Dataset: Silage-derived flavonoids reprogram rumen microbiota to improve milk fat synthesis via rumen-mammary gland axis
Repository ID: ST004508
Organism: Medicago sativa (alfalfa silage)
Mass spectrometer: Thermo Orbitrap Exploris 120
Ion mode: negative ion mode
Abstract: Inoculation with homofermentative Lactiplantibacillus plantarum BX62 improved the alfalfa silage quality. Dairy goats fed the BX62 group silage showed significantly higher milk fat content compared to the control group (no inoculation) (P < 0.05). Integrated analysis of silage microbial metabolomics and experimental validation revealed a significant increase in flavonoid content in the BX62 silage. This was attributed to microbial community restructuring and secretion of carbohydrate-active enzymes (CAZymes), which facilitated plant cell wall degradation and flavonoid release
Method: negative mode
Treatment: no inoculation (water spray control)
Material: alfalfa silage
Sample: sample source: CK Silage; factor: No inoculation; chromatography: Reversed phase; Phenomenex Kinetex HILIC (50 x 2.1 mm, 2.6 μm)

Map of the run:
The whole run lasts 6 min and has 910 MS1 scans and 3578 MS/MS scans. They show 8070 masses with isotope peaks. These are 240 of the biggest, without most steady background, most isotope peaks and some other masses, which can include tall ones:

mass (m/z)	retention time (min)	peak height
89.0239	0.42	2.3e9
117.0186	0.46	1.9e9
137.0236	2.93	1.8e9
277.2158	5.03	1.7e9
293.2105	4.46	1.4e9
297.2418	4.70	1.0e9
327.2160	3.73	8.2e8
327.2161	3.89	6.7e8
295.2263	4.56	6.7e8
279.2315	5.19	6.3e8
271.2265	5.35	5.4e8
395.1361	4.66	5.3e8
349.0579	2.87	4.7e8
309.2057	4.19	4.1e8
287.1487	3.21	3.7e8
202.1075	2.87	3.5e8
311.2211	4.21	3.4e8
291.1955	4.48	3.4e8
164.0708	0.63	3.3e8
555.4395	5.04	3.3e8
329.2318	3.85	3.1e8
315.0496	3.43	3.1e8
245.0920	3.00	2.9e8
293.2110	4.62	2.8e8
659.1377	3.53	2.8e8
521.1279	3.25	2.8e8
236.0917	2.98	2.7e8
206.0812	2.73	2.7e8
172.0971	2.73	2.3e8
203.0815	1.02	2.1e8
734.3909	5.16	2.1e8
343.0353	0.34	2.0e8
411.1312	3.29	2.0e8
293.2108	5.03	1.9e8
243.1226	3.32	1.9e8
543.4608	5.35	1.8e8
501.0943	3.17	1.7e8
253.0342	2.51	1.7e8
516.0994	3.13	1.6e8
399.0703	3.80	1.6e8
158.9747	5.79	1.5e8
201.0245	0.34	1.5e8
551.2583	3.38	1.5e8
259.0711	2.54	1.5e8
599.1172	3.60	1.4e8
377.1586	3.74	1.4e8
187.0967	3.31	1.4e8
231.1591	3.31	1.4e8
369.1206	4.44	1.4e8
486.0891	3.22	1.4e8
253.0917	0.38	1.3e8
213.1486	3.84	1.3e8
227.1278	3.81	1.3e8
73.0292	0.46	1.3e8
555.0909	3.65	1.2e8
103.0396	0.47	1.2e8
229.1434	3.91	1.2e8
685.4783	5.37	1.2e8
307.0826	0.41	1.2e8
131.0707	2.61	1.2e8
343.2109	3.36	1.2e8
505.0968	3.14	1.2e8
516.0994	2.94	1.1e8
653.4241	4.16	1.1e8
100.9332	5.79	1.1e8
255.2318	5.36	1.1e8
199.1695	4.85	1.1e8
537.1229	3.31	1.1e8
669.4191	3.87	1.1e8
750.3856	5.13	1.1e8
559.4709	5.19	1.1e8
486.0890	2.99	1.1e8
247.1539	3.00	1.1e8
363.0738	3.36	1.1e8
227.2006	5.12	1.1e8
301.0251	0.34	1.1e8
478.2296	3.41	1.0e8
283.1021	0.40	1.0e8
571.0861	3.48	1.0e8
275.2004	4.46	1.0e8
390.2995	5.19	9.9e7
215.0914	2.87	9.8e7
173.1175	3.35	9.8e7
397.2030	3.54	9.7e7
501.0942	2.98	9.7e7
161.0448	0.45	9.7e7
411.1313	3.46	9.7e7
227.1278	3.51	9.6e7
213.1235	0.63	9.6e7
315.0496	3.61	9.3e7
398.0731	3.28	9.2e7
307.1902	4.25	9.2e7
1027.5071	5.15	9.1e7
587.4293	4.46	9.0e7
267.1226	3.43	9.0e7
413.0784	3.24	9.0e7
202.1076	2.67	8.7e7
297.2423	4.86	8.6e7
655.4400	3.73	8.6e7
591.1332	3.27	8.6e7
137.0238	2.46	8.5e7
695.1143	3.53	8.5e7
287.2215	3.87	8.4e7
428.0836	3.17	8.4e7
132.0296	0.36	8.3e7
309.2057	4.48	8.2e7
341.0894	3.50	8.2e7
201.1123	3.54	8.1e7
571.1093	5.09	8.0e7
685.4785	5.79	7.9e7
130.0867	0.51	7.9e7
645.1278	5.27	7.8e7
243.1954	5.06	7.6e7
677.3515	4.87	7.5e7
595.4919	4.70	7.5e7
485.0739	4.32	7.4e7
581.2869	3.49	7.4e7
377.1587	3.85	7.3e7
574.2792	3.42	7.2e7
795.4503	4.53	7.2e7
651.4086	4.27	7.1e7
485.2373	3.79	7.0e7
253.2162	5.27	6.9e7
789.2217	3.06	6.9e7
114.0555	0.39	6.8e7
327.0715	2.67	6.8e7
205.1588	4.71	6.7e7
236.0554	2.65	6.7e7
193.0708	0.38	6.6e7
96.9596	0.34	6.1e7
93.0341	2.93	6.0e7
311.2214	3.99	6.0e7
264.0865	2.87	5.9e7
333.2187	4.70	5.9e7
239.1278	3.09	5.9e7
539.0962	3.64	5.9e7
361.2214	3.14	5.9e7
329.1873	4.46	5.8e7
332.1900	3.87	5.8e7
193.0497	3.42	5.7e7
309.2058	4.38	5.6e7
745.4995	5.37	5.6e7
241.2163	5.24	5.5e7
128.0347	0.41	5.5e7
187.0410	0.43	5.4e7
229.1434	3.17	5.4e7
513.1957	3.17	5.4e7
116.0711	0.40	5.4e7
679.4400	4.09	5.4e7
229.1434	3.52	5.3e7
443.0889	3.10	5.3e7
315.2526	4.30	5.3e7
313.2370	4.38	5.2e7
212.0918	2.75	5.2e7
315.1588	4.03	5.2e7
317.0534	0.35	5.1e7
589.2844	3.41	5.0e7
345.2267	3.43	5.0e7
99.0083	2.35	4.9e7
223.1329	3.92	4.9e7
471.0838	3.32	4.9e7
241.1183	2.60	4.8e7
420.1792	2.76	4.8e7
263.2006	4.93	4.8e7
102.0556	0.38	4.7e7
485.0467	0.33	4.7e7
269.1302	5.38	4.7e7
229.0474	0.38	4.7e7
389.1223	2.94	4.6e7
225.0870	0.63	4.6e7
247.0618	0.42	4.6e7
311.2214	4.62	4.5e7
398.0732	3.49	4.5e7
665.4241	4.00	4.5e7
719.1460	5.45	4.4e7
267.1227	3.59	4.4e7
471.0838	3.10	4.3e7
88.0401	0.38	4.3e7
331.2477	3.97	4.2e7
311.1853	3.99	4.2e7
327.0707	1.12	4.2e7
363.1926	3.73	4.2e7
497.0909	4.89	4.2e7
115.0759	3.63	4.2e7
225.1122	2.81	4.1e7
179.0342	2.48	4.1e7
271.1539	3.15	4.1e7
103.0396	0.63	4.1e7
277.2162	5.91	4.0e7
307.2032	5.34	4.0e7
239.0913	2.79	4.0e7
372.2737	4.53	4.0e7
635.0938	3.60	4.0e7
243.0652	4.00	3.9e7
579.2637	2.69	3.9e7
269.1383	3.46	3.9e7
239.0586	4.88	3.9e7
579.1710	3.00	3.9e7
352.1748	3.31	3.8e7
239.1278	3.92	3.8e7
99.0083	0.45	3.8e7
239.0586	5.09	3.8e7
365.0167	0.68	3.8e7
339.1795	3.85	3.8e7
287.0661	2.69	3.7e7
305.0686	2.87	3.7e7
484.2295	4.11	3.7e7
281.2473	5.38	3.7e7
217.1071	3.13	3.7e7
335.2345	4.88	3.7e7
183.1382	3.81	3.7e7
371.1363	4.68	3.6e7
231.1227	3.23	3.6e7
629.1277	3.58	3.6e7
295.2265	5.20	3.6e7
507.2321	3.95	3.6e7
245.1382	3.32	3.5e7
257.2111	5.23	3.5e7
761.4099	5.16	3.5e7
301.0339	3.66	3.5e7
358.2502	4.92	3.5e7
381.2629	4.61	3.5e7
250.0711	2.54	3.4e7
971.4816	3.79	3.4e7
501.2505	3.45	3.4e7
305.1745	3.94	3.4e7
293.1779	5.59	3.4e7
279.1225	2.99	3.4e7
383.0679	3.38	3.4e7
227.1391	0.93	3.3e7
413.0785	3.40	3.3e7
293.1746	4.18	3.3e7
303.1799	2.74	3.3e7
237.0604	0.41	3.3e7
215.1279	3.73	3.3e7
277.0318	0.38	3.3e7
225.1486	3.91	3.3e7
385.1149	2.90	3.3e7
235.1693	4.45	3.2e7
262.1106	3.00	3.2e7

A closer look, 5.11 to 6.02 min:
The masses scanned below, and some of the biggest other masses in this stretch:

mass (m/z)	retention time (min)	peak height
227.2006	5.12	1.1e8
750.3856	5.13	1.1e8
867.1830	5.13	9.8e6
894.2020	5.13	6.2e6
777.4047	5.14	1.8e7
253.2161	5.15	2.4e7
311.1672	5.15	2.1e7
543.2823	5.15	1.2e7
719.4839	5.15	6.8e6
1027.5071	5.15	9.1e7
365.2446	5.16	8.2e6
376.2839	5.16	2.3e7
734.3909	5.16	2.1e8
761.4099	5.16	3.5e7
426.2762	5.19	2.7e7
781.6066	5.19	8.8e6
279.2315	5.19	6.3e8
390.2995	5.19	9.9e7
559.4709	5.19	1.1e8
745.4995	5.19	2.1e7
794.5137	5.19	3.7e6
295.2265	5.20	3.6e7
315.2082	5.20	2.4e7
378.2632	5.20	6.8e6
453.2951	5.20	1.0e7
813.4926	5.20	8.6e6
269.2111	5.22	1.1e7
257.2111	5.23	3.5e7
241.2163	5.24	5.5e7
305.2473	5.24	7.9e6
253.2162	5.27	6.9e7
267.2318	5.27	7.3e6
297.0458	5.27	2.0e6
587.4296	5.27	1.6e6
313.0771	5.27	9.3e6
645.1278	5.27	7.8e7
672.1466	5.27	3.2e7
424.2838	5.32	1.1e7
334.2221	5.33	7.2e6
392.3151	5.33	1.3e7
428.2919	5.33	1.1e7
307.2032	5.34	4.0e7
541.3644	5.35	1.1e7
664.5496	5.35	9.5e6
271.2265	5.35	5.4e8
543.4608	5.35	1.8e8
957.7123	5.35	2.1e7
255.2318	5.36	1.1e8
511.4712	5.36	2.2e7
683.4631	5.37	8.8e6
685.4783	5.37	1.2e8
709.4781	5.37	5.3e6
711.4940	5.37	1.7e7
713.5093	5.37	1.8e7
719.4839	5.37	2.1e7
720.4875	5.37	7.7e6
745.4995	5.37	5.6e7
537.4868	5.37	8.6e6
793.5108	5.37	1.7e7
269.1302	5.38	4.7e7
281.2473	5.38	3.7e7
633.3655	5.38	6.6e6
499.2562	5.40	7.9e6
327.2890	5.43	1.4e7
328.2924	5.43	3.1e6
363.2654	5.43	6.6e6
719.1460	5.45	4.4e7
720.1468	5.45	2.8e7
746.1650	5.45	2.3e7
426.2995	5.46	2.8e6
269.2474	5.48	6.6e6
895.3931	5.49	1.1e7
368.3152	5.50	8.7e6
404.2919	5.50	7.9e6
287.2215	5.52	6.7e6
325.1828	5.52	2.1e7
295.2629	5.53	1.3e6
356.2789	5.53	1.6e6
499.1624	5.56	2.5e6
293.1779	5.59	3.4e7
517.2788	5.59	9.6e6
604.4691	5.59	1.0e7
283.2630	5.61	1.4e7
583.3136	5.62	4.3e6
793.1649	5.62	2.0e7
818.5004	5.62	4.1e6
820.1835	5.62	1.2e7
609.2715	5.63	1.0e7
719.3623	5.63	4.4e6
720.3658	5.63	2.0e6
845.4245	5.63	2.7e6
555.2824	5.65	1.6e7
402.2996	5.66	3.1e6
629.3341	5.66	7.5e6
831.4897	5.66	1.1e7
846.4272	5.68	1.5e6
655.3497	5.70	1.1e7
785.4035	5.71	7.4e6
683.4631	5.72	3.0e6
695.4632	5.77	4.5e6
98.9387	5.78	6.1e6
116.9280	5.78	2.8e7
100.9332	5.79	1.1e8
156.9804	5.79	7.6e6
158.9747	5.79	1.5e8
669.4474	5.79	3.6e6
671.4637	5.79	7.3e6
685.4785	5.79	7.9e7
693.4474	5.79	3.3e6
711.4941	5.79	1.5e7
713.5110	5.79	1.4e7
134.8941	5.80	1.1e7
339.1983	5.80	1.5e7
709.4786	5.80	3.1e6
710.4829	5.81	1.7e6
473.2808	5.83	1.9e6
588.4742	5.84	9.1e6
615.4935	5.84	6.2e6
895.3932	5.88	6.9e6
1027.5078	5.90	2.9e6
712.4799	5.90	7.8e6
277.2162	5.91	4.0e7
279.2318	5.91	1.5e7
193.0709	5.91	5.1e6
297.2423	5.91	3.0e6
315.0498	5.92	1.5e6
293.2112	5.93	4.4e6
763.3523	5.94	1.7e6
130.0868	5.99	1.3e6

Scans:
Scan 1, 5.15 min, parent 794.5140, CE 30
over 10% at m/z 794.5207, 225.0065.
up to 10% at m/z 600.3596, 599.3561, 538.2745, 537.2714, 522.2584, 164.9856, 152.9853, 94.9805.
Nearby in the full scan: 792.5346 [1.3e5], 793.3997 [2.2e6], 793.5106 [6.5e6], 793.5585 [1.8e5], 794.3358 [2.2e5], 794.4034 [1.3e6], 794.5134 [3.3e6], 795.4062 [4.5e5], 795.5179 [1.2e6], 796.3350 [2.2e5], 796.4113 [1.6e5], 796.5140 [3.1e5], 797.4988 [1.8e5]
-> Likely formula C41H78O12S ([M-H]-, ion C41H77O12S-). Likely class: Glycerolipids. What was isolated is the M+1 isotope of that ion.

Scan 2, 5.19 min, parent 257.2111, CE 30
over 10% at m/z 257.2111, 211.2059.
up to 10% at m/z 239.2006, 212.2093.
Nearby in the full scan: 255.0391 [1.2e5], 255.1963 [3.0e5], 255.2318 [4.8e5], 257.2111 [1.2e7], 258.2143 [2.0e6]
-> Composition C15H29O3-; not identified further. Likely class: Fatty Acyls.
Annotated peaks: m/z 211.2059 C14H27O- | m/z 257.2111 C15H29O3- precursor

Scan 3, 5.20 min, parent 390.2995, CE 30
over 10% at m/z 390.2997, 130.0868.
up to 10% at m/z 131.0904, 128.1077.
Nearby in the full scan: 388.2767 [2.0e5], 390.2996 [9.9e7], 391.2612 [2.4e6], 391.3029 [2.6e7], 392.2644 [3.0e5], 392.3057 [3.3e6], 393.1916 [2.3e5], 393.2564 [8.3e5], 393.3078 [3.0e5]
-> Tentatively the lipid FA 18:3 amide of leucine (C24H41NO3, [M-H]-).
Annotated peaks: m/z 130.0868 C6H12NO2- | m/z 390.2997 C24H40NO3- precursor

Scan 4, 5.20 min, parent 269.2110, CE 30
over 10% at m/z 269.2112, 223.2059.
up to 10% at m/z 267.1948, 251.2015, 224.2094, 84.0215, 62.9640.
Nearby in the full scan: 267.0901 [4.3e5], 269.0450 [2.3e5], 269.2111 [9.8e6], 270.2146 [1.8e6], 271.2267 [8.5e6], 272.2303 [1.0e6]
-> Composition C16H29O3-; not identified further.
Annotated peaks: m/z 223.2059 C15H27O- | m/z 251.2015 C16H27O2- | m/z 269.2112 C16H29O3- precursor

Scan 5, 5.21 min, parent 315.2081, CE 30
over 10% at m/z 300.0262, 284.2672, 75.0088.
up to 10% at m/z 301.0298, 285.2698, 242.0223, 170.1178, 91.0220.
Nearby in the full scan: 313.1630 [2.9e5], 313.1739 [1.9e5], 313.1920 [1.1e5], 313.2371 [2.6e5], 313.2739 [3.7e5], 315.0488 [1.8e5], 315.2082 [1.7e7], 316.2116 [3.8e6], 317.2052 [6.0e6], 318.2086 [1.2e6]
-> Composition C18H32ClO2-; not identified further. Another ion of the same compound would help confirm this.

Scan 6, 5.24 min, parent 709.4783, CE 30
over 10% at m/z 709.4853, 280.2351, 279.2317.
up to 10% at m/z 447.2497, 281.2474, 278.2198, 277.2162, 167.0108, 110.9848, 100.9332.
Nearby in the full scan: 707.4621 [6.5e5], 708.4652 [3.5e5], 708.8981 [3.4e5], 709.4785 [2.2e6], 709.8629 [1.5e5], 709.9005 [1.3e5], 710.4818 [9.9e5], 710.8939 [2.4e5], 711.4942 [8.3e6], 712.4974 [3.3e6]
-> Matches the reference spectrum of *OCC(COP(=O)(O)OC)O* with * = 2 chains, 36:4 in total: C40H71O8P, ion [M-H]-.
Annotated peaks: m/z 110.9848 CH4O4P- | m/z 167.0108 C4H8O5P- | m/z 277.2162 C18H29O2- | m/z 279.2317 C18H31O2- | m/z 281.2474 C18H33O2- | m/z 447.2497 C22H40O7P- | m/z 709.4853 C40H70O8P- precursor

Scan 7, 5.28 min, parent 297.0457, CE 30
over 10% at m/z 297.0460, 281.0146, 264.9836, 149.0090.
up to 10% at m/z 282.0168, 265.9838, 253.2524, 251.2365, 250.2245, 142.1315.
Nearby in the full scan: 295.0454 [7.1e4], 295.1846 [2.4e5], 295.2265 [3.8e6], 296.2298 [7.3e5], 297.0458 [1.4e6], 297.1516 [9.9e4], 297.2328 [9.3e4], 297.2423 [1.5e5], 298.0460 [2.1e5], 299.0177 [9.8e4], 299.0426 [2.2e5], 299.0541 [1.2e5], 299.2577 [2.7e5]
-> Unassigned.

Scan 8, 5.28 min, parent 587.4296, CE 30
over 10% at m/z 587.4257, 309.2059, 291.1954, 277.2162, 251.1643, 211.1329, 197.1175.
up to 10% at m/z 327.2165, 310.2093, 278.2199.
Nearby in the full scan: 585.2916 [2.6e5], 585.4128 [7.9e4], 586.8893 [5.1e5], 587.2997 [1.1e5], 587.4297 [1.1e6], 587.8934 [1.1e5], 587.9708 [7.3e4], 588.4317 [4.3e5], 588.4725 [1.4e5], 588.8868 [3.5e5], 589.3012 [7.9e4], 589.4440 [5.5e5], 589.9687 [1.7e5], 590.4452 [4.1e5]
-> Tentative composition C36H59O6-.
Annotated peaks: m/z 197.1175 C11H17O3- | m/z 211.1329 C12H19O3- | m/z 251.1643 C15H23O3- | m/z 277.2162 C18H29O2- | m/z 291.1954 C18H27O3- | m/z 309.2059 C18H29O4- | m/z 327.2165 C18H31O5- | m/z 587.4257 C36H59O6- precursor

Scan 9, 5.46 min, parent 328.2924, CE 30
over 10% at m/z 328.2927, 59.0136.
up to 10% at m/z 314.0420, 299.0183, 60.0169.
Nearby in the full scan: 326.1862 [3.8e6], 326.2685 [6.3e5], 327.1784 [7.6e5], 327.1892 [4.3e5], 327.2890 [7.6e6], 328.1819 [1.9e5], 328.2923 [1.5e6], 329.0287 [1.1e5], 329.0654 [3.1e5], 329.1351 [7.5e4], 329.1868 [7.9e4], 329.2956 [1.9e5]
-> Likely formula C20H40O3 ([M-H]-, ion C20H39O3-). What was isolated is the M+1 isotope of that ion.

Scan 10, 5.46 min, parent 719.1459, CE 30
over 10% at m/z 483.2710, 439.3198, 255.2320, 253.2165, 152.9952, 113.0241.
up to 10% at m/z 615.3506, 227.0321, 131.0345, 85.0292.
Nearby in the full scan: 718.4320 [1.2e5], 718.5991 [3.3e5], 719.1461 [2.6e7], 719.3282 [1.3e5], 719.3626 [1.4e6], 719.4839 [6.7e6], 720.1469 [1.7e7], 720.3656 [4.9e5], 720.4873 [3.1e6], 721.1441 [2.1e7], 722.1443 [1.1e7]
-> Small ions: 113.0241 C5H5O3-, 85.0292 C4H5O2-. Commonly read as 113.0241 (hexuronic acid or hexose fragment), though other structures fit.

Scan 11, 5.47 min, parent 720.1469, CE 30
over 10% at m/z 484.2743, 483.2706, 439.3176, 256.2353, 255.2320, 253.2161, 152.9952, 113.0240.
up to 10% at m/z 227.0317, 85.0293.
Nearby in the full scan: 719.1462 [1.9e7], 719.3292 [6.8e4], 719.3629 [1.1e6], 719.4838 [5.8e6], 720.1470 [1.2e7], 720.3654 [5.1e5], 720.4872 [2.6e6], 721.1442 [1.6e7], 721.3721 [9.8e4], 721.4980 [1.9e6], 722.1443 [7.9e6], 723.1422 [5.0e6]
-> Small ions: 113.0240 C5H5O3-, 85.0293 C4H5O2-. Commonly read as 113.0240 (hexuronic acid or hexose fragment), though other structures fit.

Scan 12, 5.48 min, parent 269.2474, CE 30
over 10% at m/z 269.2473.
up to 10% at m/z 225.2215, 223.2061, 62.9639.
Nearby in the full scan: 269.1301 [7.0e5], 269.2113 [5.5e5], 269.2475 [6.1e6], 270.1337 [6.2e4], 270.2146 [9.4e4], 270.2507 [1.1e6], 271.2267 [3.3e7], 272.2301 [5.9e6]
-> Composition C17H33O2-; not identified further.

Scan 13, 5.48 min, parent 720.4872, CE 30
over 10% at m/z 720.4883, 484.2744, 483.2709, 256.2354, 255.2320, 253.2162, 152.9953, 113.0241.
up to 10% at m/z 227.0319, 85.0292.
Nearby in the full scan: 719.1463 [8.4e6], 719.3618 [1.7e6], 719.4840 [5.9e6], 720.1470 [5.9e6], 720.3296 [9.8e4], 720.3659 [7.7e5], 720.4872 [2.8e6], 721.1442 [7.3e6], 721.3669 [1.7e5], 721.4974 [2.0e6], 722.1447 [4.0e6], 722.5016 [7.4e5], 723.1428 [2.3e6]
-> Tentative composition C38H72O10P-. The spectrum may be mixed.

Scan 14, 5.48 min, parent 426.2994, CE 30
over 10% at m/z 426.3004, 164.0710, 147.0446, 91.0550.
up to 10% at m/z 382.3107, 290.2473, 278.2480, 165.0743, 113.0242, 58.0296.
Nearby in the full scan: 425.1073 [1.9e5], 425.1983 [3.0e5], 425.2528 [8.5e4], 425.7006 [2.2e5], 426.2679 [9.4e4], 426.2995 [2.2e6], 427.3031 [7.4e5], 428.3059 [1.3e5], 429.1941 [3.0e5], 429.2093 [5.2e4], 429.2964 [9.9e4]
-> Tentatively the lipid FA 18:2 amide of phenylalanine (C27H41NO3, [M-H]-).
Annotated peaks: m/z 58.0296 C2H4NO- | m/z 91.0550 C7H7- | m/z 147.0446 C9H7O2- | m/z 164.0710 C9H10NO2- | m/z 278.2480 C18H32NO- | m/z 290.2473 C19H32NO- | m/z 382.3107 C26H40NO- | m/z 426.3004 C27H40NO3- precursor

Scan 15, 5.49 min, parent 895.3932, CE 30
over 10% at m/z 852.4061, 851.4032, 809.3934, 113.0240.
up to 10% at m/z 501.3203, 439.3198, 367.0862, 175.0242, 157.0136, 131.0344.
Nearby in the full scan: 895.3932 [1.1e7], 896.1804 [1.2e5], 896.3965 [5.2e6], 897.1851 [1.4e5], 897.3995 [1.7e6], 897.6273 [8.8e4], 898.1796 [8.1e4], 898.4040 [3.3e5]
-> Likely formula C44H64O19 ([M-H]-, ion C44H63O19-).
Annotated peaks: m/z 113.0240 C5H5O3- | m/z 157.0136 C6H5O5- | m/z 367.0862 C13H19O12- | m/z 439.3198 C29H43O3- | m/z 501.3203 C30H45O6- | m/z 809.3934 C41H61O16- | m/z 851.4032 C43H63O17-

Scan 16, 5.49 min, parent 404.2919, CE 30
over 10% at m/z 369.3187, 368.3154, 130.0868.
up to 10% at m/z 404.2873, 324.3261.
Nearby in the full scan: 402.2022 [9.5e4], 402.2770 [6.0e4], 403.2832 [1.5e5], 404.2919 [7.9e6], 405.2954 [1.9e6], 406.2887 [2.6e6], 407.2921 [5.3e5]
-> [M+Cl]- of C22H43NO3; a weak lead is Leu-C16:0, CCCCCCCCCCCCCCCC(=O)NC(CC(C)C)C(=O)O or something close to it.
Ranked candidates for C22H43NO3 [M+Cl]-: Leu-C16:0, CCCCCCCCCCCCCCCC(=O)NC(CC(C)C)C(=O)O, p=0.25 | N-Palmitoyl isoleucine, CCCCCCCCCCCCCCCC(=O)NC(C(=O)O)C(C)CC, p=0.09 | 6-(hexadecanoylamino)hexanoic acid, CCCCCCCCCCCCCCCC(=O)NCCCCCC(=O)O, p=0.09 | 2-(hexadecanoylamino)hexanoic acid, CCCCCCCCCCCCCCCC(=O)NC(CCCC)C(=O)O, p=0.05 | other, p=0.52
Annotated peaks: m/z 130.0868 C6H12NO2- | m/z 324.3261 C21H42NO- | m/z 368.3154 C22H42NO3- | m/z 404.2873 C22H43ClNO3- precursor

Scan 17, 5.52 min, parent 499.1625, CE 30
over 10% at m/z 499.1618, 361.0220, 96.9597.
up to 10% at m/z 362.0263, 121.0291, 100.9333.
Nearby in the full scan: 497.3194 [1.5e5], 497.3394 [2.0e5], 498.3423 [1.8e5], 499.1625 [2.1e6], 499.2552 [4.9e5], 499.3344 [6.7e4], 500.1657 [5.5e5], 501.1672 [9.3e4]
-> Formula candidates: C23H31O10S-, score 0.85. Top candidate: [M-H]- of C23H32O10S. Assuming C23H31O10S-: assigned product ions: 361.0220 C13H13O10S-, 121.0291 C7H5O2-, 96.9597 HO4S-.

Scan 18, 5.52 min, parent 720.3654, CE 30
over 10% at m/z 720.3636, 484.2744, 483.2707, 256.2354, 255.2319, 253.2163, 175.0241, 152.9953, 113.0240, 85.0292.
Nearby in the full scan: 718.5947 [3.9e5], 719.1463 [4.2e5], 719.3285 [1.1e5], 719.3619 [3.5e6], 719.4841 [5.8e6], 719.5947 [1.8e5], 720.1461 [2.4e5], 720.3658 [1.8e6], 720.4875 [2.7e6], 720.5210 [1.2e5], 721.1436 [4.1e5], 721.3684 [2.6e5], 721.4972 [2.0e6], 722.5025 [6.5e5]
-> Small ions: 113.0240 C5H5O3-, 85.0292 C4H5O2-. Commonly read as 113.0240 (hexuronic acid or hexose fragment), though other structures fit. The spectrum may be mixed.

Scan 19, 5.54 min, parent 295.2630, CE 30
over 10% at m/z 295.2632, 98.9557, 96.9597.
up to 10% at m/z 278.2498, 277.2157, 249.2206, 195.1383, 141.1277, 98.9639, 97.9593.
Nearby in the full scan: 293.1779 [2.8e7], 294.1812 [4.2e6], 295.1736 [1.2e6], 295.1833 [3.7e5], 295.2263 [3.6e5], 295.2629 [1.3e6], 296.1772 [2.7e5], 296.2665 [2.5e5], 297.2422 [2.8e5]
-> Likely formula C19H36O2 ([M-H]-, ion C19H35O2-). The spectrum may be mixed.

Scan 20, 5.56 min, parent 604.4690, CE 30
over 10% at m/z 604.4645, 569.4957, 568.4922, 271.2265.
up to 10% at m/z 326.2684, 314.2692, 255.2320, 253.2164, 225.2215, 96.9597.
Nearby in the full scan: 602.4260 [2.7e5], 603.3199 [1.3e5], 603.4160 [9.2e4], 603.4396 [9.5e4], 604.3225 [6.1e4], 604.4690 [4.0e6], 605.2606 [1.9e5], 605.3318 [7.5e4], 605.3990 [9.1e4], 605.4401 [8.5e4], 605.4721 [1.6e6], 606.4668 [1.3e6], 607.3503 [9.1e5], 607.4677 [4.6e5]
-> Tentatively the lipid Cer 34:1;O4 (C34H67NO5, [M+Cl]-).
Annotated peaks: m/z 225.2215 C15H29O- | m/z 253.2164 C16H29O2- | m/z 255.2320 C16H31O2- | m/z 271.2265 C16H31O3- | m/z 314.2692 C18H36NO3- | m/z 326.2684 C19H36NO3- | m/z 568.4922 C34H66NO5- | m/z 604.4645 C34H67ClNO5- precursor

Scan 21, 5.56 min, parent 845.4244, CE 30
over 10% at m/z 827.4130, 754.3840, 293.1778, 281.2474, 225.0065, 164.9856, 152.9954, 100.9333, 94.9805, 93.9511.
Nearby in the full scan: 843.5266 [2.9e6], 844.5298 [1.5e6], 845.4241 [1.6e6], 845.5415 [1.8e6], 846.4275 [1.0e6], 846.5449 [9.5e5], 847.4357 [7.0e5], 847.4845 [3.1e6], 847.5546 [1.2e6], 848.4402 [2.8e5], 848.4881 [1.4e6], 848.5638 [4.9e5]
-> Not annotated. The spectrum may be mixed.

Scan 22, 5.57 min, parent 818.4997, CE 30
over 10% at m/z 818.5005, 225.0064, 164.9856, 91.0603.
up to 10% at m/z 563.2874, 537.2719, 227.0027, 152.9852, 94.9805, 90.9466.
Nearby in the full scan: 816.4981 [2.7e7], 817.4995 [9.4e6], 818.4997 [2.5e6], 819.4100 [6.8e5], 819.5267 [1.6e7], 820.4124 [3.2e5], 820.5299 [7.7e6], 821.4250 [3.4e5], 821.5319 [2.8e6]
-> Unassigned.

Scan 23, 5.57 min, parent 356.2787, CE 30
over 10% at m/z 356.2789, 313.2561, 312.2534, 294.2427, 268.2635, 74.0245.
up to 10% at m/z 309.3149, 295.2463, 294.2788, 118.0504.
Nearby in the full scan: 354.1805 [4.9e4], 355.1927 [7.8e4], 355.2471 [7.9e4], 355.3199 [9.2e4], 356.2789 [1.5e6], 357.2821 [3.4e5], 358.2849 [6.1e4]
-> Likely Thr-C16:0, CCCCCCCCCCCCCCCC(=O)NC(C(=O)O)C(C)O or a close isomer (C20H39NO4, [M-H]-).
Annotated peaks: m/z 74.0245 C2H4NO2- | m/z 118.0504 C4H8NO3- | m/z 268.2635 C17H34NO- | m/z 294.2427 C18H32NO2- | m/z 294.2788 C19H36NO- | m/z 312.2534 C18H34NO3- | m/z 356.2789 C20H38NO4- precursor

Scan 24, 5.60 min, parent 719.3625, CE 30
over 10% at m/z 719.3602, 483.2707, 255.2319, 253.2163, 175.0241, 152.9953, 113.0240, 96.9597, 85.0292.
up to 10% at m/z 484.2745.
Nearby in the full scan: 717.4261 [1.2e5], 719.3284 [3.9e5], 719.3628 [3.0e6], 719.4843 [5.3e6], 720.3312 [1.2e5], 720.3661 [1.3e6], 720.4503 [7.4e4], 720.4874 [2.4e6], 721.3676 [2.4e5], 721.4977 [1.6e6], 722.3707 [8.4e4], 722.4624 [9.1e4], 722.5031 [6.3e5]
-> Likely formula C38H56O13 ([M-H]-, ion C38H55O13-). The spectrum may be mixed.
Ranked candidates for C38H56O13 [M-H]-: CC(=O)OC1C(O)C(OC2C(O)CC3(C)C(CCC4(C)C3CC=C3C5CC(C)(C)CCC5(C(=O)O)CCC34C)C2(C)C(=O)O)OC(C(=O)O)C1O (in silico), p=0.07 | CC(=O)OC1C(C(=O)O)OC(OC2C(O)CC3(C)C(CCC4(C)C3CC=C3C5CC(C)(C)CCC5(C(=O)O)CCC34C)C2(C)C(=O)O)C(O)C1O (in silico), p=0.07 | other, p=0.86
Annotated peaks: m/z 85.0292 C4H5O2- | m/z 113.0240 C5H5O3- | m/z 175.0241 C6H7O6- | m/z 253.2163 C16H29O2- | m/z 255.2319 C16H31O2- | m/z 719.3602 C38H55O13- precursor

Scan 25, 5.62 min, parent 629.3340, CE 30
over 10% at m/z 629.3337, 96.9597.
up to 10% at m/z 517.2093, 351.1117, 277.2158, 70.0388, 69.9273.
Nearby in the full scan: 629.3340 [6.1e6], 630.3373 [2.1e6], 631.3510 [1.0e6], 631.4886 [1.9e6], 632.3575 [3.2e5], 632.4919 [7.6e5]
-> Formula candidates: C32H53O10S-, score 0.25.

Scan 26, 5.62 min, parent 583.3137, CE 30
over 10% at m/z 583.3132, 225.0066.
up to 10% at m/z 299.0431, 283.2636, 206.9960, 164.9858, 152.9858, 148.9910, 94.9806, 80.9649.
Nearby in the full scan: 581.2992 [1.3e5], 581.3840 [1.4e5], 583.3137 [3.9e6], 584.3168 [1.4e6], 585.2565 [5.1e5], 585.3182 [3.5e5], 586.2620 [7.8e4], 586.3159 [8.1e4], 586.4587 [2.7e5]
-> Tentatively the lipid SQMG 18:0 (C27H52O11S, [M-H]-).
Annotated peaks: m/z 80.9649 HO3S- | m/z 94.9806 CH3O3S- | m/z 148.9910 C4H5O4S- | m/z 152.9858 C3H5O5S- | m/z 164.9858 C4H5O5S- | m/z 206.9960 C6H7O6S- | m/z 225.0066 C6H9O7S- | m/z 283.2636 C18H35O2- | m/z 299.0431 C9H15O9S- | m/z 583.3132 C27H51O11S- precursor

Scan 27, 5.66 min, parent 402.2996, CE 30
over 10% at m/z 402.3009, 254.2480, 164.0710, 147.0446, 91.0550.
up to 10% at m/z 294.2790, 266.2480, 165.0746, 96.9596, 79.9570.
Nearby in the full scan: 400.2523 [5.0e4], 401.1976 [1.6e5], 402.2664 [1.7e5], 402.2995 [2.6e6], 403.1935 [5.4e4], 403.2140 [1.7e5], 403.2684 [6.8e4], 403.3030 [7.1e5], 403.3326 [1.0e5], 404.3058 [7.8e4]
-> Composition C25H40NO3-; not identified further.
Annotated peaks: m/z 91.0550 C7H7- | m/z 147.0446 C9H7O2- | m/z 164.0710 C9H10NO2- | m/z 254.2480 C16H32NO- | m/z 266.2480 C17H32NO- | m/z 294.2790 C19H36NO- | m/z 402.3009 C25H40NO3- precursor

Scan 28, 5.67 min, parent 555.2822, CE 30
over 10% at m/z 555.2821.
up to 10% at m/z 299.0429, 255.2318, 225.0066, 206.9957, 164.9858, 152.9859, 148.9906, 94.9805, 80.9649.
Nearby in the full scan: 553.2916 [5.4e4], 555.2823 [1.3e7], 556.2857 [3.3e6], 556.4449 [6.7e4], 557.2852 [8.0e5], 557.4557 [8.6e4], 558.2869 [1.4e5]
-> Composition C25H47O11S-; not identified further. Likely class: Glycerolipids.
Annotated peaks: m/z 80.9649 HO3S- | m/z 94.9805 CH3O3S- | m/z 148.9906 C4H5O4S- | m/z 152.9859 C3H5O5S- | m/z 164.9858 C4H5O5S- | m/z 206.9957 C6H7O6S- | m/z 225.0066 C6H9O7S- | m/z 255.2318 C16H31O2- | m/z 299.0429 C9H15O9S- | m/z 555.2821 C25H47O11S- precursor

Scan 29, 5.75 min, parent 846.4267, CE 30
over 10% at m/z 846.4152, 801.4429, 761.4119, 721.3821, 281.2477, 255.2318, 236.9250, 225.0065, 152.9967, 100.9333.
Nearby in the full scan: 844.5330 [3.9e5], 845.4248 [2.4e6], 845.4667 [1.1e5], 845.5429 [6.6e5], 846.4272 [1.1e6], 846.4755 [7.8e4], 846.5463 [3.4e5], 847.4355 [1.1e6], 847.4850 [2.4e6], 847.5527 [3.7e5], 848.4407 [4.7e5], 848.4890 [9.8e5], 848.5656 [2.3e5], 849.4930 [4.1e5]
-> Unknown.

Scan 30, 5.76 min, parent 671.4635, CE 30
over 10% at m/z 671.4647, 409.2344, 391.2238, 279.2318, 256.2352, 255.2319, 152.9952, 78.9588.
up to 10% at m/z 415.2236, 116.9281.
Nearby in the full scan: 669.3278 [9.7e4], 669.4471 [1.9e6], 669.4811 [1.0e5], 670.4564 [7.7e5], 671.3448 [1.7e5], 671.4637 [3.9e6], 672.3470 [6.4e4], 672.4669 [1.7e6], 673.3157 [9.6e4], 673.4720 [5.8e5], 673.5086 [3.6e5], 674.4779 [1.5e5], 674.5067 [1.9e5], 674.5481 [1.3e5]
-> Lipid: PA 16:0_18:2 (C37H69O8P, [M-H]-). Chain lengths come from the fragments; sn-positions and double-bond positions are open.
Annotated peaks: m/z 78.9588 O3P- | m/z 152.9952 C3H6O5P- | m/z 255.2319 C16H31O2- | m/z 279.2318 C18H31O2- | m/z 391.2238 C19H36O6P- | m/z 409.2344 C19H38O7P- | m/z 415.2236 C21H36O6P- | m/z 671.4647 C37H68O8P- precursor

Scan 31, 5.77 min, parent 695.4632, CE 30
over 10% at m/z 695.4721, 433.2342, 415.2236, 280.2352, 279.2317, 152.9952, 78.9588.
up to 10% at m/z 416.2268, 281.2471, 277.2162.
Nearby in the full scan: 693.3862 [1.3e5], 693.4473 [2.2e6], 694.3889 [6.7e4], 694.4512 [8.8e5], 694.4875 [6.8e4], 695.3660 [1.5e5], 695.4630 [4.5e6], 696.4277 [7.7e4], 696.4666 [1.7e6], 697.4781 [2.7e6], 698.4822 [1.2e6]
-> The fragments point to phosphatidic acid: PA 18:2_18:2, C39H69O8P, [M-H]-.
Annotated peaks: m/z 78.9588 O3P- | m/z 152.9952 C3H6O5P- | m/z 277.2162 C18H29O2- | m/z 279.2317 C18H31O2- | m/z 281.2471 C18H33O2- | m/z 415.2236 C21H36O6P- | m/z 433.2342 C21H38O7P-

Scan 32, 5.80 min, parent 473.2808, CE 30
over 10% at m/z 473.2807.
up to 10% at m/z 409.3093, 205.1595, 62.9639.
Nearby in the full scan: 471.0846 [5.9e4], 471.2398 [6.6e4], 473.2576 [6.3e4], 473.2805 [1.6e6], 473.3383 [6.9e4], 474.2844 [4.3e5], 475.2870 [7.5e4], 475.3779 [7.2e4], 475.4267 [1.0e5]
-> Composition C28H42O4P-; not identified further.
Annotated peaks: m/z 205.1595 C14H21O- | m/z 473.2807 C28H42O4P- precursor

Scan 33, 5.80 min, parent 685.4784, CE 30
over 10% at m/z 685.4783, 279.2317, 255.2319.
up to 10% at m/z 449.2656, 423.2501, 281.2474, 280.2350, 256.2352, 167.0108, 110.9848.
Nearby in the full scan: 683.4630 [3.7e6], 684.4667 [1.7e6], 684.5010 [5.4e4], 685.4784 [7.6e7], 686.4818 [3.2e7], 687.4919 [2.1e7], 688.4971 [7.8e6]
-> Likely formula C38H71O8P ([M-H]-, ion C38H70O8P-).
Ranked candidates for C38H71O8P [M-H]-: CCCCCC=CCC=CCCCCCCCC(=O)OCC(COP(=O)(O)OC)OC(=O)CCCCCCCCCCCCCCC (in silico), p=0.13 | CCCCCCC=CCCCCCCCC(=O)OCC(COP(=O)(O)OC)OC(=O)CCCCCCCC=CCCCCCCCC, p=0.11 | CCCCCCCC=CCCCCCCCC(=O)OCC(COP(=O)(O)OC)OC(=O)CCCCCCCC=CCCCCCCC, p=0.04 | other, p=0.72
Annotated peaks: m/z 110.9848 CH4O4P- | m/z 255.2319 C16H31O2- | m/z 279.2317 C18H31O2- | m/z 281.2474 C18H33O2- | m/z 423.2501 C20H40O7P- | m/z 685.4783 C38H70O8P- precursor

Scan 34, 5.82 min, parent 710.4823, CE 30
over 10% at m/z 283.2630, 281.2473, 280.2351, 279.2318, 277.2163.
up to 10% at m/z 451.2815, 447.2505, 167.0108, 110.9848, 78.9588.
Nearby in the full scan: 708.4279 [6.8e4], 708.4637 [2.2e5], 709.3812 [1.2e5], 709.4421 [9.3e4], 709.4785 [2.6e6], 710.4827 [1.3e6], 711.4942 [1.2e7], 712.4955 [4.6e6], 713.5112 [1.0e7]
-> [M-H]- of C40H71O8P: CCCCCC=CCC=CCCCCCCCC(=O)OCC(COP(=O)(O)OC)OC(=O)CCCCCCCC=CCC=CCCCCC, or an isomer much like it. Likely class: Glycerophospholipids. What was isolated is the M+1 isotope of that ion.

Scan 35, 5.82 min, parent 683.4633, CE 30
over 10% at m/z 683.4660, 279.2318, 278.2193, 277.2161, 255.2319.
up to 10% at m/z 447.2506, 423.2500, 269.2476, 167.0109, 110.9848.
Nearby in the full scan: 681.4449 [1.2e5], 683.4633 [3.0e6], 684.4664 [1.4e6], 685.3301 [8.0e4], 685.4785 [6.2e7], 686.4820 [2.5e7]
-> Tentative: *OCC(COP(=O)(O)OC)O* with * = 2 chains, 34:3 in total (C38H69O8P, [M-H]-).
Annotated peaks: m/z 110.9848 CH4O4P- | m/z 167.0109 C4H8O5P- | m/z 255.2319 C16H31O2- | m/z 277.2161 C18H29O2- | m/z 683.4660 C38H68O8P- precursor

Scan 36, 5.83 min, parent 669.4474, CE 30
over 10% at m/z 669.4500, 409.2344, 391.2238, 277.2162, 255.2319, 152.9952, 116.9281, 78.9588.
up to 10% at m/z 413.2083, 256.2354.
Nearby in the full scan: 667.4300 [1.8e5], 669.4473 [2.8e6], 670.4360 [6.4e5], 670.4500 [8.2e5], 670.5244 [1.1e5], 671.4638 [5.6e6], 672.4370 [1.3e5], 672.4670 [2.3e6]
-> Lipid: PA 16:0_18:3 (C37H67O8P, [M-H]-).
Annotated peaks: m/z 78.9588 O3P- | m/z 152.9952 C3H6O5P- | m/z 255.2319 C16H31O2- | m/z 277.2162 C18H29O2- | m/z 391.2238 C19H36O6P- | m/z 409.2344 C19H38O7P- | m/z 413.2083 C21H34O6P- | m/z 669.4500 C37H66O8P- precursor

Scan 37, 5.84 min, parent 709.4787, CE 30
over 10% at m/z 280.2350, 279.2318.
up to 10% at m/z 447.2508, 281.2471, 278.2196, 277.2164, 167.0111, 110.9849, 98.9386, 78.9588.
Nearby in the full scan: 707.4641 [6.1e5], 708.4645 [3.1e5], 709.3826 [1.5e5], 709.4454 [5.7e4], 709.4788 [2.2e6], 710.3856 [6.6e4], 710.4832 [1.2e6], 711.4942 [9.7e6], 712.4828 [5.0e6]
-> Lipid *OCC(COP(=O)(O)OC)O* with * = 2 chains, 36:4 in total (C40H71O8P, [M-H]-), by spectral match.
Annotated peaks: m/z 110.9849 CH4O4P- | m/z 167.0111 C4H8O5P- | m/z 277.2164 C18H29O2- | m/z 279.2318 C18H31O2- | m/z 281.2471 C18H33O2- | m/z 447.2508 C22H40O7P-

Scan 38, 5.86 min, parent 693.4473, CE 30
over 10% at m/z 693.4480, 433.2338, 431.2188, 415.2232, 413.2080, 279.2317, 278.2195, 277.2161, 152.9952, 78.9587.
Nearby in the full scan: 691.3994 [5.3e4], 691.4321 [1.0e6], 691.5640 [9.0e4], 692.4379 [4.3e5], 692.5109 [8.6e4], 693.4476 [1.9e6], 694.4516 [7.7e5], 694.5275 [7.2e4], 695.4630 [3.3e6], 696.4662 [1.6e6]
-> Appears at about the same time as scan 30, and together they fit one molecule, C37H69O8P, as [M-H]- there and [M+Na-2H]- here. From this scan alone: Lipid: PA 18:2_18:3 (C39H67O8P, [M-H]-).
Annotated peaks: m/z 78.9587 O3P- | m/z 152.9952 C3H6O5P- | m/z 277.2161 C18H29O2- | m/z 279.2317 C18H31O2- | m/z 413.2080 C21H34O6P- | m/z 415.2232 C21H36O6P- | m/z 431.2188 C21H36O7P- | m/z 433.2338 C21H38O7P- | m/z 693.4480 C39H66O8P- precursor

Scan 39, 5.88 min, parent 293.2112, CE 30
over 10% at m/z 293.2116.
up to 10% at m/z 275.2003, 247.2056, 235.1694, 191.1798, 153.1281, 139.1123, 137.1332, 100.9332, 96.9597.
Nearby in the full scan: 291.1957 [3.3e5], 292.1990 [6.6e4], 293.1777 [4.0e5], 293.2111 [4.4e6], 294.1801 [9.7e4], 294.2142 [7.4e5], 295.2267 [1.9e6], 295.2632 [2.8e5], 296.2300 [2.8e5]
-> Composition C18H29O3-; not identified further. Likely class: Fatty Acyls.
Annotated peaks: m/z 137.1332 C10H17- | m/z 139.1123 C9H15O- | m/z 153.1281 C10H17O- | m/z 191.1798 C14H23- | m/z 235.1694 C15H23O2- | m/z 247.2056 C17H27O- | m/z 275.2003 C18H27O2- | m/z 293.2116 C18H29O3- precursor

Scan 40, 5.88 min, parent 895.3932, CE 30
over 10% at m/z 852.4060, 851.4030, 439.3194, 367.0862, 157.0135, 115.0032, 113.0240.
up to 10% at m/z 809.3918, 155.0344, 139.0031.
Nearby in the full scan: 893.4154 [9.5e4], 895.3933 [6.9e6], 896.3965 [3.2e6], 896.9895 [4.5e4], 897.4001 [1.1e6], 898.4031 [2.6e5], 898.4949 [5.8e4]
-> Likely formula C44H64O19 ([M-H]-, ion C44H63O19-).
Annotated peaks: m/z 113.0240 C5H5O3- | m/z 115.0032 C4H3O4- | m/z 155.0344 C7H7O4- | m/z 157.0135 C6H5O5- | m/z 367.0862 C13H19O12- | m/z 439.3194 C29H43O3- | m/z 809.3918 C41H61O16- | m/z 851.4030 C43H63O17-

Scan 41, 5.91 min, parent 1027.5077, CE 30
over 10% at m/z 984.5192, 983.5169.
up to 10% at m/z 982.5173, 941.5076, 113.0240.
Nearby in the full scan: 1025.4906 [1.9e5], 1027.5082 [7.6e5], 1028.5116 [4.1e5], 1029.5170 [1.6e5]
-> Composition C51H79O21-; not identified further.
Annotated peaks: m/z 983.5169 C50H79O19-

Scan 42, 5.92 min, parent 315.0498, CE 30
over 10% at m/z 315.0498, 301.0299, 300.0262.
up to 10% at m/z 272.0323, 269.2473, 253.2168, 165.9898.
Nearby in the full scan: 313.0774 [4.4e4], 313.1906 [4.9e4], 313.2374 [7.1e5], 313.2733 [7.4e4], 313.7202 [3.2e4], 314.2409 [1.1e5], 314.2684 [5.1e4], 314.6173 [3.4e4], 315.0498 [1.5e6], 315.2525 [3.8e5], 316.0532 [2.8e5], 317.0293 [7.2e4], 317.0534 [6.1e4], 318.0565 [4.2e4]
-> Composition C16H11O7-; not identified further.
Annotated peaks: m/z 300.0262 C15H8O7-• | m/z 315.0498 C16H11O7- precursor

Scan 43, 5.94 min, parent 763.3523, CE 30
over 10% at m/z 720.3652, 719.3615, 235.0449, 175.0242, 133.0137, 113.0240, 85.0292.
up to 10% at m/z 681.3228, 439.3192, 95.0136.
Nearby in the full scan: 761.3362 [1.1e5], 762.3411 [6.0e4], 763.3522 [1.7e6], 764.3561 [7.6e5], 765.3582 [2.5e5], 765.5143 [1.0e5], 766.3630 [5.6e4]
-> Likely formula C39H56O15 ([M-H]-, ion C39H55O15-).
Annotated peaks: m/z 85.0292 C4H5O2- | m/z 95.0136 C5H3O2- | m/z 113.0240 C5H5O3- | m/z 133.0137 C4H5O5- | m/z 175.0242 C6H7O6- | m/z 235.0449 C8H11O8- | m/z 439.3192 C29H43O3- | m/z 719.3615 C38H55O13-

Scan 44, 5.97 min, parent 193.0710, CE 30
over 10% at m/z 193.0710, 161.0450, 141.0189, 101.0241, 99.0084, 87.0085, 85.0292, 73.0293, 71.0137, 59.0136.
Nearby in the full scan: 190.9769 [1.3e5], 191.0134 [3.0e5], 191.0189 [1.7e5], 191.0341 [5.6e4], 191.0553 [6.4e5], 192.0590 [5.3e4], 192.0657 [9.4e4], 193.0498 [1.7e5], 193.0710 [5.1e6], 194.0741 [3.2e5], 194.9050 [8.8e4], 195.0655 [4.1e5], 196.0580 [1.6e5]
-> [M-H]- of C7H14O6. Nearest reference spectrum Quebrachitol, COC1C(O)C(O)C(O)C(O)C1O; the fit is partial, so an isomer is as likely. Class: Organic oxygen compounds > Organooxygen compounds.
Annotated peaks: m/z 59.0136 C2H3O2- | m/z 71.0137 C3H3O2- | m/z 73.0293 C3H5O2- | m/z 85.0292 C4H5O2- | m/z 87.0085 C3H3O3- | m/z 99.0084 C4H3O3- | m/z 101.0241 C4H5O3- | m/z 141.0189 C6H5O4- | m/z 161.0450 C6H9O5- | m/z 193.0710 C7H13O6- precursor

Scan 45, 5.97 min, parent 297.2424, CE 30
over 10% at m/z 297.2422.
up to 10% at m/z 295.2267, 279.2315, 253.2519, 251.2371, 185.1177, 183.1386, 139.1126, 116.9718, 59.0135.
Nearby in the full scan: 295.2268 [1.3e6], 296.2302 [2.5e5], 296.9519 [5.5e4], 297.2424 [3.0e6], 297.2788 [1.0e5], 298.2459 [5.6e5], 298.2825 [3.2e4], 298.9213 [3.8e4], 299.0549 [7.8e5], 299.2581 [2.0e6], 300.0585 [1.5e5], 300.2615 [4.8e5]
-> Composition C18H33O3-; not identified further. Likely class: Fatty Acyls.
Annotated peaks: m/z 59.0135 C2H3O2- | m/z 139.1126 C9H15O- | m/z 183.1386 C11H19O2- | m/z 185.1177 C10H17O3- | m/z 251.2371 C17H31O- | m/z 253.2519 C17H33O- | m/z 279.2315 C18H31O2- | m/z 297.2422 C18H33O3- precursor

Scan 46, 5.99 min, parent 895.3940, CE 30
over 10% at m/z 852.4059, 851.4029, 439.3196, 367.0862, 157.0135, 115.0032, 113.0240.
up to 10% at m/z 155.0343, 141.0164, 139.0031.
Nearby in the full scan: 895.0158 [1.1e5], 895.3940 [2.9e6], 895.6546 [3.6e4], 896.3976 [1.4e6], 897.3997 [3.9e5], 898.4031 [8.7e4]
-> Likely formula C44H64O19 ([M-H]-, ion C44H63O19-).
Annotated peaks: m/z 113.0240 C5H5O3- | m/z 115.0032 C4H3O4- | m/z 155.0343 C7H7O4- | m/z 157.0135 C6H5O5- | m/z 367.0862 C13H19O12- | m/z 439.3196 C29H43O3- | m/z 851.4029 C43H63O17-

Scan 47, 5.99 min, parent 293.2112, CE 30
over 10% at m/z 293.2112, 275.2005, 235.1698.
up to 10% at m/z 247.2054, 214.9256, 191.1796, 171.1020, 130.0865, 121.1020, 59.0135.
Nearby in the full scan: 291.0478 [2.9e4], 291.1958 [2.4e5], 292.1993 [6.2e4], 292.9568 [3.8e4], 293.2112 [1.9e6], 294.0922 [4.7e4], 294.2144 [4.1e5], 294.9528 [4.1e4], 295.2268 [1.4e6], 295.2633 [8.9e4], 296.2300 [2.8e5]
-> Composition C18H29O3-; not identified further. Likely class: Fatty Acyls.
Annotated peaks: m/z 59.0135 C2H3O2- | m/z 121.1020 C9H13- | m/z 171.1020 C9H15O3- | m/z 191.1796 C14H23- | m/z 235.1698 C15H23O2- | m/z 247.2054 C17H27O- | m/z 275.2005 C18H27O2- | m/z 293.2112 C18H29O3- precursor

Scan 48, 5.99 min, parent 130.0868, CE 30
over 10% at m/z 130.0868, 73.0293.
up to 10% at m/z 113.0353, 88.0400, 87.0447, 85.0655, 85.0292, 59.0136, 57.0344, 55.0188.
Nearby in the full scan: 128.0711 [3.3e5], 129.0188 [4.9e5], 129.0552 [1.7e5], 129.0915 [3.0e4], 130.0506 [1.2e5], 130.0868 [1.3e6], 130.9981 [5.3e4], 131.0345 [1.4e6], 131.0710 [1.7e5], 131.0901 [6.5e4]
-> Composition C6H12NO2-; not identified further. Likely class: Carboxylic acids and derivatives.
Annotated peaks: m/z 55.0188 C3H3O- | m/z 57.0344 C3H5O- | m/z 59.0136 C2H3O2- | m/z 73.0293 C3H5O2- | m/z 85.0292 C4H5O2- | m/z 85.0655 C5H9O- | m/z 87.0447 C4H7O2- | m/z 88.0400 C3H6NO2- | m/z 130.0868 C6H12NO2- precursor

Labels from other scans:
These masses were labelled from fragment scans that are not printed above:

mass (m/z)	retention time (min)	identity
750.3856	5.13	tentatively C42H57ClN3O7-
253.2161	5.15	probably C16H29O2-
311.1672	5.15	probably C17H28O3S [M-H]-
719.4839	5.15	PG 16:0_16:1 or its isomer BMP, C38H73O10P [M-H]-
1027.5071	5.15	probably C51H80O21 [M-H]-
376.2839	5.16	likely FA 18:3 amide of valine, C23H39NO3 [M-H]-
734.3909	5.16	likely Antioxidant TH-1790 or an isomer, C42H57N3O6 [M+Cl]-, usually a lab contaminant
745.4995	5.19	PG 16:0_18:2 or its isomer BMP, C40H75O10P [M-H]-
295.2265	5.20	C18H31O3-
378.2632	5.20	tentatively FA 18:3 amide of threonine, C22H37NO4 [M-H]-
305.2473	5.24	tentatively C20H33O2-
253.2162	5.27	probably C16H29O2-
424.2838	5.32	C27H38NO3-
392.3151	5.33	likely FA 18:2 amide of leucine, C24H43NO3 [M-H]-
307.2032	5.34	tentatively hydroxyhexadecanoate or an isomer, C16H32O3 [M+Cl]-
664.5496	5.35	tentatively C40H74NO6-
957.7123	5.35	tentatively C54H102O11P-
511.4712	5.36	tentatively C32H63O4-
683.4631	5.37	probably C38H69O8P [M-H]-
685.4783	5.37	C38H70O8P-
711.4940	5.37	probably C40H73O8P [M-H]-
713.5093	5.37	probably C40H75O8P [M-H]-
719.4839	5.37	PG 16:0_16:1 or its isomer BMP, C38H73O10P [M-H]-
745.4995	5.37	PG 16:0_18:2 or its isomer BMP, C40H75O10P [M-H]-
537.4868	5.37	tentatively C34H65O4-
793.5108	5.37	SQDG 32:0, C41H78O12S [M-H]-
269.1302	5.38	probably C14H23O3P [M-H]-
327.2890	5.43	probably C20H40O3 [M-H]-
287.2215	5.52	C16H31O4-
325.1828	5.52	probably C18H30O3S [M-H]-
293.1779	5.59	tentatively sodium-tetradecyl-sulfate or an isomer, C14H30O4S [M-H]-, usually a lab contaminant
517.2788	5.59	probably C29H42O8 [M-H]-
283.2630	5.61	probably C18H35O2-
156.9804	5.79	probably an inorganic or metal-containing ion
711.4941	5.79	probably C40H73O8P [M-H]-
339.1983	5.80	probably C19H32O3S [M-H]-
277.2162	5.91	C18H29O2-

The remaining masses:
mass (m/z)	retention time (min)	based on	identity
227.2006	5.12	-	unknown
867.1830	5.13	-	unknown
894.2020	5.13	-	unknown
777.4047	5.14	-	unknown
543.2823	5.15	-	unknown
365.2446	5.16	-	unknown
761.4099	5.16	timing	probably [M+NO3]- of the molecule that gives 734.3909 (likely Antioxidant TH-1790 or an isomer), usually a lab contaminant
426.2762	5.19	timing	probably [M+Cl]- of the molecule that gives 390.2995 (tentatively FA 18:3 amide of leucine)
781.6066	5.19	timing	probably [2M-H]- of the molecule that gives 390.2995 (tentatively FA 18:3 amide of leucine)
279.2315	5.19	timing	probably [M-H]- of the molecule that gives 315.2082 (C18H32O2)
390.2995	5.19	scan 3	tentatively FA 18:3 amide of leucine, C24H41NO3 [M-H]-
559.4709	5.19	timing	probably [2M-H]- of the molecule that gives 315.2082 (C18H32O2)
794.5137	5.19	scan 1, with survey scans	probably an isotope peak of 793.5103
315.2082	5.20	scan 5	probably C18H32ClO2-, which with 279.2315 and 559.4709 fits [M+Cl]- of C18H32O2
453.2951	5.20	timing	probably [M+NO3]- of the molecule that gives 390.2995 (tentatively FA 18:3 amide of leucine)
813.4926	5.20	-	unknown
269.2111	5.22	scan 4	C16H29O3-
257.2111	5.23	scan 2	C15H29O3-
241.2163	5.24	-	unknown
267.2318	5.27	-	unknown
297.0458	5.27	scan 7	unknown
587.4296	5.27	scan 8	tentatively C36H59O6-
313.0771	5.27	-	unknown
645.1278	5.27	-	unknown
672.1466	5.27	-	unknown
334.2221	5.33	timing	probably [M+NO3]- of the molecule that gives 307.2032 (tentatively hydroxyhexadecanoate or an isomer)
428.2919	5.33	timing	probably [M+Cl]- of the molecule that gives 392.3151 (likely FA 18:2 amide of leucine)
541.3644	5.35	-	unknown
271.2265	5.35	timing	probably [M-H]- of the molecule that gives 307.2032 (tentatively hydroxyhexadecanoate or an isomer)
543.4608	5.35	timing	probably [2M-H]- of the molecule that gives 307.2032 (tentatively hydroxyhexadecanoate or an isomer)
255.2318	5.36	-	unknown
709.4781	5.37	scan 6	probably C40H71O8P [M-H]-
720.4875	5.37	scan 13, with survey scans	probably an isotope peak of 719.4839
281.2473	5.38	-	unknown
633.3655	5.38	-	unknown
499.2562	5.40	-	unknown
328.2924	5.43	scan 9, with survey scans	probably an isotope peak of 327.2890
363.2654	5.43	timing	probably [M+Cl]- of the molecule that gives 327.2890 (C20H40O3)
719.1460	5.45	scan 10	unknown
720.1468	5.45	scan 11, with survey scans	probably an isotope peak of 719.1460
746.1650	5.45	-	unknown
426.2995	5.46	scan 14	tentatively FA 18:2 amide of phenylalanine, C27H41NO3 [M-H]-
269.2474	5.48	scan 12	probably C17H33O2-
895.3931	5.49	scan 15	probably C44H64O19 [M-H]-
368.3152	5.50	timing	probably [M-H]- of the molecule that gives 404.2919 (tentatively Leu-C16:0 or an isomer)
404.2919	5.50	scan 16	tentatively Leu-C16:0 or an isomer, C22H43NO3 [M+Cl]-
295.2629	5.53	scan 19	probably C19H36O2 [M-H]- (the spectrum may be mixed)
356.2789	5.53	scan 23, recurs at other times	likely Thr-C16:0 or an isomer, C20H39NO4 [M-H]- (perhaps background, or a peak's tail)
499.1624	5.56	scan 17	unknown
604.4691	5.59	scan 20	tentatively Cer 34:1;O4, C34H67NO5 [M+Cl]-
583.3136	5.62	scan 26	tentatively SQMG 18:0, C27H52O11S [M-H]-
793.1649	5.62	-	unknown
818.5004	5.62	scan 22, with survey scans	probably an isotope peak of 815.4947
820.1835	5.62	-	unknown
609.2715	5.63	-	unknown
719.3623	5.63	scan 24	probably C38H56O13 [M-H]- (the spectrum may be mixed)
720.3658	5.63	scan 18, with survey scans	probably an isotope peak of 719.3623
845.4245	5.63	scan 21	unknown
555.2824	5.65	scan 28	C25H47O11S-
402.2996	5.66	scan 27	C25H40NO3-
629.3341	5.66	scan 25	unknown
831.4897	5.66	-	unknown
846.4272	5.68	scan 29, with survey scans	probably an isotope peak of 845.4245
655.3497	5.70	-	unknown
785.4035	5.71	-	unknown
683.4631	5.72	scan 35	probably C38H69O8P [M-H]-
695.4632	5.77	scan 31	PA 18:2_18:2, C39H69O8P [M-H]-
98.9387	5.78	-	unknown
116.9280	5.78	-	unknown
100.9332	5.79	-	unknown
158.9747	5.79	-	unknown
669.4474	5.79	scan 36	PA 16:0_18:3, C37H67O8P [M-H]-
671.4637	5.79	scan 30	PA 16:0_18:2, C37H69O8P [M-H]-
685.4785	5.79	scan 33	probably C38H71O8P [M-H]-
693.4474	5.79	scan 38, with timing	PA 18:2_18:3, C39H67O8P [M-H]-, though it may just be [M+Na-2H]- of the molecule that gives 671.4637 (PA 16:0_18:2)
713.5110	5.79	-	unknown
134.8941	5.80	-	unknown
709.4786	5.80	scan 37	probably C40H71O8P [M-H]-
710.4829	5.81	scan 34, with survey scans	probably an isotope peak of 709.4786
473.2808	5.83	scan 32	C28H42O4P-
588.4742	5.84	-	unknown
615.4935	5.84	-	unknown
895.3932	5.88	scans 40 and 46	probably C44H64O19 [M-H]-
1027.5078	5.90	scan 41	C51H79O21-
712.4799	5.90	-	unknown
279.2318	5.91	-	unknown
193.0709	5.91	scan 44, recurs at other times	tentatively Quebrachitol or an isomer, C7H14O6 [M-H]- (perhaps background, or a peak's tail)
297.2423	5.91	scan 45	C18H33O3-
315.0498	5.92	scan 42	C16H11O7-
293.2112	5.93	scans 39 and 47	C18H29O3-
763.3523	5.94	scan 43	probably C39H56O15 [M-H]-
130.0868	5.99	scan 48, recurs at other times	C6H12NO2- (perhaps background, or a peak's tail)

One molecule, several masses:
- At 5.16 min, 2 masses probably come from one molecule, likely Antioxidant TH-1790 or an isomer (C42H57N3O6), usually a lab contaminant: 734.3909 [M+Cl]- and 761.4099 [M+NO3]-.
- At 5.19 min, 4 masses probably come from one molecule, tentatively FA 18:3 amide of leucine (C24H41NO3): 390.2995 [M-H]-, 426.2762 [M+Cl]-, 453.2951 [M+NO3]- and 781.6066 [2M-H]-.
- At 5.20 min, 3 masses probably come from one molecule, C18H32O2: 315.2082 [M+Cl]-, 279.2315 [M-H]- and 559.4709 [2M-H]-.
- At 5.33 min, 2 masses probably come from one molecule, likely FA 18:2 amide of leucine (C24H43NO3): 392.3151 [M-H]- and 428.2919 [M+Cl]-.
- At 5.34 min, 4 masses probably come from one molecule, tentatively hydroxyhexadecanoate or an isomer (C16H32O3): 307.2032 [M+Cl]-, 271.2265 [M-H]-, 334.2221 [M+NO3]- and 543.4608 [2M-H]-.
- At 5.43 min, 2 masses probably come from one molecule, C20H40O3: 327.2890 [M-H]- and 363.2654 [M+Cl]-.
- At 5.50 min, 2 masses probably come from one molecule, tentatively Leu-C16:0 or an isomer (C22H43NO3): 404.2919 [M+Cl]- and 368.3152 [M-H]-.